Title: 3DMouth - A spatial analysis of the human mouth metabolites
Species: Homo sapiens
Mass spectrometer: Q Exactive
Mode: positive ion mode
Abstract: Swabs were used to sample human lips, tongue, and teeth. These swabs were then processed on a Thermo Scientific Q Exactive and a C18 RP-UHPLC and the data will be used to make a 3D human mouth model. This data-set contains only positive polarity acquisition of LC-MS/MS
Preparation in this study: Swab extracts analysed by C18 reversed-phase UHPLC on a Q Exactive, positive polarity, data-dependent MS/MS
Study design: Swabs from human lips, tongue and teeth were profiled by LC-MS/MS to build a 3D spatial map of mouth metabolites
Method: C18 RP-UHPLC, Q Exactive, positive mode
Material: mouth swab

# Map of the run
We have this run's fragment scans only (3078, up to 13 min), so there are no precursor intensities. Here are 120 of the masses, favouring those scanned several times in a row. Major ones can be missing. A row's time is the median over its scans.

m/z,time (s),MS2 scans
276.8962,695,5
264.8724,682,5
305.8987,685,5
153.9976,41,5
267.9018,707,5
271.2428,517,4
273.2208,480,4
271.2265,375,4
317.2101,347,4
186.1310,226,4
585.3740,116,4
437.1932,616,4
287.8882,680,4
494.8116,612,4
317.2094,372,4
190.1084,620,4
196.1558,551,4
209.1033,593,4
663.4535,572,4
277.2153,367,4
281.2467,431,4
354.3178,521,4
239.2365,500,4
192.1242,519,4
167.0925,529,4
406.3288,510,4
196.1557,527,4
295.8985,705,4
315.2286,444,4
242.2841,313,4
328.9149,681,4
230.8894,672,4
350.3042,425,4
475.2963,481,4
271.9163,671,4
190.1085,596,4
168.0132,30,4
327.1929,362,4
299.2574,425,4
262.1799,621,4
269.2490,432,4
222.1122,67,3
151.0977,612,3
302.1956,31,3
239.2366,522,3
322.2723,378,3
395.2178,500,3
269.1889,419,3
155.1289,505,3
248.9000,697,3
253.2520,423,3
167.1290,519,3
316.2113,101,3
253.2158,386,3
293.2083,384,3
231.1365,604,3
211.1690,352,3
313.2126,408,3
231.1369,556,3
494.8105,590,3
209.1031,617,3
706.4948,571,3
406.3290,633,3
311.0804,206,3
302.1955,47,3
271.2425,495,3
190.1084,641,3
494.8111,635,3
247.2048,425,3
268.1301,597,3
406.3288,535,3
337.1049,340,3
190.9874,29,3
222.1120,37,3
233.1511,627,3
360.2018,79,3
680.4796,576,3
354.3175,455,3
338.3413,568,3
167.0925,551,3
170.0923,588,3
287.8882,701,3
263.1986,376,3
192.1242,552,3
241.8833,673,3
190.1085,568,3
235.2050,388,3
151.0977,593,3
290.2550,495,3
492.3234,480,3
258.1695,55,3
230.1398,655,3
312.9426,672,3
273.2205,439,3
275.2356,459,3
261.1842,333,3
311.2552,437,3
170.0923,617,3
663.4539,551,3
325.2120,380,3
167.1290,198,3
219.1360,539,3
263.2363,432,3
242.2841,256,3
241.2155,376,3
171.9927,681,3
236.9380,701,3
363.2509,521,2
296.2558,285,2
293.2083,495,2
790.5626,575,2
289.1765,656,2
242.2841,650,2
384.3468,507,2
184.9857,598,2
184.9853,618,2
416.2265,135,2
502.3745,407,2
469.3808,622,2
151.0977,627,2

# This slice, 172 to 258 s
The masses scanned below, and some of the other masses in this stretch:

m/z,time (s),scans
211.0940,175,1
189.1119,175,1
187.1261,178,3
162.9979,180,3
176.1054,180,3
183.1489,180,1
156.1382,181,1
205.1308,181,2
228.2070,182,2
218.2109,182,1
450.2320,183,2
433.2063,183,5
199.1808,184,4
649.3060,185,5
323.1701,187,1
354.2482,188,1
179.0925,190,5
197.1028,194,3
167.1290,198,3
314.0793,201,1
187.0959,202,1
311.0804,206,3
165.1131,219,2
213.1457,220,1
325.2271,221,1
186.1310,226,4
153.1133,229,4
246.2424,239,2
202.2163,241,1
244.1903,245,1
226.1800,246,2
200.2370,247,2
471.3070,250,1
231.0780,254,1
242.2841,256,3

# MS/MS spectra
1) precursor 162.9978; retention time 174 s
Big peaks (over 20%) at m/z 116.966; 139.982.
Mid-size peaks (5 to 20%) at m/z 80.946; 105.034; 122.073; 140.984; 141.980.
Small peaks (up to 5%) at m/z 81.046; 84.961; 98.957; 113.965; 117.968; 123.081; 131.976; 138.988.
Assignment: Reads as inorganic or metal-containing ion.

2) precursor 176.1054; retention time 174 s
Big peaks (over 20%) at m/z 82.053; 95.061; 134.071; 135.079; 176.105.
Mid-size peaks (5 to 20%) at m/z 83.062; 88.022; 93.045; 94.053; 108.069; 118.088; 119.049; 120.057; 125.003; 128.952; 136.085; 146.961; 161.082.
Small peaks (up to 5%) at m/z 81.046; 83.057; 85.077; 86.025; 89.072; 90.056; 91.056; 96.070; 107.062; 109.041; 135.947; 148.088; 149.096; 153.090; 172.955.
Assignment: Low-mass fragments fit 134.071 C7H8N3+.

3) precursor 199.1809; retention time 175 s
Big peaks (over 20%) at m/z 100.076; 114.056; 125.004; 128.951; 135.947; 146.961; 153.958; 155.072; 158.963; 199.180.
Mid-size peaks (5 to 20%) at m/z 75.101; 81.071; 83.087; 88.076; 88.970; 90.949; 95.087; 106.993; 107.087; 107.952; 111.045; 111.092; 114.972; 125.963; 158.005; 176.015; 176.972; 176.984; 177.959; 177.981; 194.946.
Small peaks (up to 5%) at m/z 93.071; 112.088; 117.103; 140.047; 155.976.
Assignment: Best ion formula, uncertain: C11H23N2O+. This spectrum alone may not be enough to confirm it. Some main peaks are unassigned, so the spectrum may be mixed.

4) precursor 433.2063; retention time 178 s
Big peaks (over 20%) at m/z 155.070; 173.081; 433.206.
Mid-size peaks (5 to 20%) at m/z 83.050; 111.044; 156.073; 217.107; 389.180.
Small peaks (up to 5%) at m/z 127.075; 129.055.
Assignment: Tentatively 1,4,7,14,17,20-hexaoxacyclohexacosane-8,13,21,26-tetrone, O=C1CCCCC(=O)OCCOCCOC(=O)CCCCC(=O)OCCOCCO1 (C20H32O10, [M+H]+). Likely class: Carboxylic acids and derivatives.
Annotated peaks: m/z 83.050 C5H7O+; m/z 111.044 C6H7O2+; m/z 127.075 C7H11O2+; m/z 129.055 C6H9O3+; m/z 155.070 C8H11O3+; m/z 173.081 C8H13O4+; m/z 433.206 precursor
Candidates for C20H32O10 [M+H]+, with the chance of each: 67% 1,4,7,14,17,20-hexaoxacyclohexacosane-8,13,21,26-tetrone, O=C1CCCCC(=O)OCCOCCOC(=O)CCCCC(=O)OCCOCCO1; 33% not listed

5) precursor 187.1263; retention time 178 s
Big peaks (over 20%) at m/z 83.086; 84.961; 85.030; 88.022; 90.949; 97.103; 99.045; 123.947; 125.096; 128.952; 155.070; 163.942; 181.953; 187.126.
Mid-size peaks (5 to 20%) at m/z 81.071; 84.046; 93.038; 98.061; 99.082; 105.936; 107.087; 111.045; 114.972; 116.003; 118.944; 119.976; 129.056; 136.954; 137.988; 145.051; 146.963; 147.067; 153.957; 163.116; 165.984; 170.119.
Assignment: Best ion formula, uncertain: C9H19N2S+. This spectrum alone may not be enough to confirm it. Some main peaks are unassigned, so the spectrum may be mixed.

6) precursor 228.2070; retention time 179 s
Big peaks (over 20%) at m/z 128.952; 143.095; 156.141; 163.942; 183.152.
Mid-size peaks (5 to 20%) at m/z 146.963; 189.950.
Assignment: Best ion formula, uncertain: C12H26N3O+. This spectrum alone may not be enough to confirm it.

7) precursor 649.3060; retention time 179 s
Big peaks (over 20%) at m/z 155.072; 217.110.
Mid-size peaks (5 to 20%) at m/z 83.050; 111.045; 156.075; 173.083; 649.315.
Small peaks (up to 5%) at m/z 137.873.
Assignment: Low-mass fragments fit 111.045 C6H7O2+, 83.050 C5H7O+.

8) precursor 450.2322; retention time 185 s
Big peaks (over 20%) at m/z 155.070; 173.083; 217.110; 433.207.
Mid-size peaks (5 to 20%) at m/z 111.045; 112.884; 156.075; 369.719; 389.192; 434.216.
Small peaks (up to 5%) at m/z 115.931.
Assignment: Ion formula C20H36NO10+; adduct and structure open. Likely class: Carboxylic acids and derivatives.
Annotated peaks: m/z 111.045 C6H7O2+; m/z 155.070 C8H11O3+; m/z 217.110 C13H15NO2+•; m/z 433.207 C20H33O10+ (NH3 lost); m/z 434.216 C20H34O10+•

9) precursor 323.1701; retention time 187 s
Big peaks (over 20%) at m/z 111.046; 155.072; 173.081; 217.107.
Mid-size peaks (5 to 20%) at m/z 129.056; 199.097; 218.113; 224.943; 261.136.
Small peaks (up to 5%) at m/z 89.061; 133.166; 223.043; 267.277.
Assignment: Ion formula C14H27O8+; adduct and structure open. Likely class: Fatty Acyls.
Annotated peaks: m/z 89.061 C4H9O2+; m/z 129.056 C6H9O3+; m/z 173.081 C8H13O4+; m/z 217.107 C10H17O5+

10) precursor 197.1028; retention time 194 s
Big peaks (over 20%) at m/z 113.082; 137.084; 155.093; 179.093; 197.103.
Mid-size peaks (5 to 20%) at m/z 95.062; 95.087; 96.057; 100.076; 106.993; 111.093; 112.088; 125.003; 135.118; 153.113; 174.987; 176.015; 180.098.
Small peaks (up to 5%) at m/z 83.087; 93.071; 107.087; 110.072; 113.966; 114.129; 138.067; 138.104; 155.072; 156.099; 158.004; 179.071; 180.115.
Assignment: C8H13N4O2+; most likely C8H12N4O2 as [M+H]+. No structure assigned.
Annotated peaks: m/z 83.087 C6H11+; m/z 95.062 C5H7N2+; m/z 96.057 C4H6N3+; m/z 100.076 C5H10NO+ (C3H3N3O lost); m/z 110.072 C5H8N3+ (C3H5NO2 lost); m/z 113.082 C4H9N4+ (C4H4O2 lost); m/z 138.067 C6H8N3O+ (C2H5NO lost); m/z 138.104 C7H12N3+ (CHNO2 lost); m/z 153.113 C7H13N4+ (CO2 lost); m/z 155.093 C6H11N4O+ (C2H2O lost); m/z 179.093 C8H11N4O+ (H2O lost); m/z 197.103 precursor

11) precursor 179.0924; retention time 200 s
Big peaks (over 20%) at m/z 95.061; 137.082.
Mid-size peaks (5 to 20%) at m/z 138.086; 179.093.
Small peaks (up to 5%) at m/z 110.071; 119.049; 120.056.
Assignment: Ion formula C8H11N4O+; adduct and structure open.
Annotated peaks: m/z 95.061 C5H7N2+ (C3H4N2O lost); m/z 120.056 C6H6N3+ (C2H5NO lost); m/z 137.082 C6H9N4+ (C2H2O lost); m/z 179.093 precursor

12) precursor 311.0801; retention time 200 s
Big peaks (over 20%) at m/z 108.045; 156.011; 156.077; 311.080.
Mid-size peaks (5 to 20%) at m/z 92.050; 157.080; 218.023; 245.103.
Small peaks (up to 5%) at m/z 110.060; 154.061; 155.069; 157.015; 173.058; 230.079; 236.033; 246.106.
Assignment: Sulfadimethoxine, C12H14N4O4S, [M+H]+, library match (level 2). SMILES COc1cc(NS(=O)(=O)c2ccc(N)cc2)nc(OC)n1 The spectrum does not separate it from Sulfadoxine (COc1ncnc(NS(=O)(=O)c2ccc(N)cc2)c1OC). Belongs to Benzenoids / Benzene and substituted derivatives.
Annotated peaks: m/z 92.050 C6H6N+; m/z 108.045 C6H6NO+; m/z 110.060 C6H8NO+; m/z 154.061 C6H8N3O2+; m/z 156.011 C6H6NO2S+; m/z 156.077 C6H10N3O2+; m/z 311.080 precursor

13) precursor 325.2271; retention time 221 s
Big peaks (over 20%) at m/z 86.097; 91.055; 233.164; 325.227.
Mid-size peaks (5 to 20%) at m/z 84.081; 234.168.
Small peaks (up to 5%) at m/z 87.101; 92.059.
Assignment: Best structure, with high confidence: Denatonium, CC[N+](CC)(CC(=O)Nc1c(C)cccc1C)Cc1ccccc1 (C21H29N2O, [M]+). Likely class: Carboxylic acids and derivatives.
Annotated peaks: m/z 84.081 C5H10N+; m/z 86.097 C5H12N+; m/z 91.055 C7H7+ benzyl/tropylium; m/z 325.227 precursor
Candidates for C21H29N2O [M]+, with the chance of each: 90% Denatonium, CC[N+](CC)(CC(=O)Nc1c(C)cccc1C)Cc1ccccc1; 10% not listed

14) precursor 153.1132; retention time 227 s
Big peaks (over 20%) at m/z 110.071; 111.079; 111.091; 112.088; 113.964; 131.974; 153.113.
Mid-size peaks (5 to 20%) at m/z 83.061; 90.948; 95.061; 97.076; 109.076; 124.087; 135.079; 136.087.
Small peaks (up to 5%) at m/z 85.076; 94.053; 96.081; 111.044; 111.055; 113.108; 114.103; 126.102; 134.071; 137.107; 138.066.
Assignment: Ion formula C7H13N4+; adduct and structure open.
Annotated peaks: m/z 83.061 C4H7N2+ (C3H6N2 lost); m/z 95.061 C5H7N2+ (C2H6N2 lost); m/z 97.076 C5H9N2+ (C2H4N2 lost); m/z 109.076 C6H9N2+ (CH4N2 lost); m/z 110.071 C5H8N3+ (C2H5N lost); m/z 112.088 C5H10N3+ (C2H3N lost); m/z 113.108 C6H13N2+ (CN2 lost); m/z 124.087 C6H10N3+ (CH3N lost); m/z 126.102 C6H12N3+ (HCN lost); m/z 136.087 C7H10N3+ (NH3 lost); m/z 153.113 precursor

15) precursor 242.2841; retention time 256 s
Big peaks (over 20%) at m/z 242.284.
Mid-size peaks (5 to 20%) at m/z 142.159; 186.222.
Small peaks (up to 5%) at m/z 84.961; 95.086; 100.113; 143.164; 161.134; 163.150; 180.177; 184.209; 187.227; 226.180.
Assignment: Best structure, with high confidence: Tetrabutylammonium, CCCC[N+](CCCC)(CCCC)CCCC (C16H36N, [M]+). Likely class: Organonitrogen compounds.
Annotated peaks: m/z 100.113 C6H14N+; m/z 142.159 C9H20N+; m/z 186.222 C12H28N+ (C4H8 lost); m/z 242.284 precursor
Candidates for C16H36N [M]+, with the chance of each: 96% Tetrabutylammonium, CCCC[N+](CCCC)(CCCC)CCCC; 4% not listed

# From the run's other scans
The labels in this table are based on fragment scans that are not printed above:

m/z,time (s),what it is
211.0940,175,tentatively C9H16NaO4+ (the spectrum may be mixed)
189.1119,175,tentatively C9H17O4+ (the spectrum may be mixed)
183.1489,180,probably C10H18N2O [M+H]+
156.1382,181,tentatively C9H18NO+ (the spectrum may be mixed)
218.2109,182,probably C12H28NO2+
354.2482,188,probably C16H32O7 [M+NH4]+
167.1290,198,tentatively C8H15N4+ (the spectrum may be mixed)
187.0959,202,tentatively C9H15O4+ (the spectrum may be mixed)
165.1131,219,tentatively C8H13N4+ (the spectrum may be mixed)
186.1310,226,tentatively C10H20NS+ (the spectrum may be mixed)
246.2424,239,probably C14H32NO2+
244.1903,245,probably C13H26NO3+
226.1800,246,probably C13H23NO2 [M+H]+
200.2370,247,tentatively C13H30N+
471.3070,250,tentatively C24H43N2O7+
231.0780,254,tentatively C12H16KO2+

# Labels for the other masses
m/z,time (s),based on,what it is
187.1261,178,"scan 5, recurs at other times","tentatively C9H19N2S+ (the spectrum may be mixed) (perhaps background, or a peak's tail)"
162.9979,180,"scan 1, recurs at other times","probably an inorganic or metal-containing ion (perhaps background, or a peak's tail)"
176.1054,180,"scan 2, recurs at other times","no label (perhaps background, or a peak's tail)"
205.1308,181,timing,probably [M+Na]+ of the molecule that gives 183.1489 (C10H18N2O)
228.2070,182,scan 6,tentatively C12H26N3O+
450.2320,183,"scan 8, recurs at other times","C20H36NO10+ (perhaps background, or a peak's tail)"
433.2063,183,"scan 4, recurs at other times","tentatively 1,4,7,14,17,20-hexaoxacyclohexacosane-8,13,21,26-tetrone, C20H32O10 [M+H]+, usually a lab contaminant (perhaps background, or a peak's tail)"
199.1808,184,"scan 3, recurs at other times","tentatively C11H23N2O+ (the spectrum may be mixed) (perhaps background, or a peak's tail)"
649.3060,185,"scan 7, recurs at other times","no label (perhaps background, or a peak's tail)"
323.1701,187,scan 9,C14H27O8+
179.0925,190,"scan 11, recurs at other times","C8H11N4O+ (perhaps background, or a peak's tail)"
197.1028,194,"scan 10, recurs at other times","probably C8H12N4O2 [M+H]+ (perhaps background, or a peak's tail)"
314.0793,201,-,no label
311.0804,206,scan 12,"putatively Sulfadimethoxine or an isomer, C12H14N4O4S [M+H]+, often an added standard"
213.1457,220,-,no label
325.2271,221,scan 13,"Denatonium, C21H29N2O [M]+, usually a lab contaminant"
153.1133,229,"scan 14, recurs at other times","C7H13N4+ (perhaps background, or a peak's tail)"
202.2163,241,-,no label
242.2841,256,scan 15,"Tetrabutylammonium, C16H36N [M]+, usually a lab contaminant"

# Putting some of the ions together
- At 180 s, 2 masses probably come from one molecule, C10H18N2O: 183.1489 [M+H]+ and 205.1308 [M+Na]+.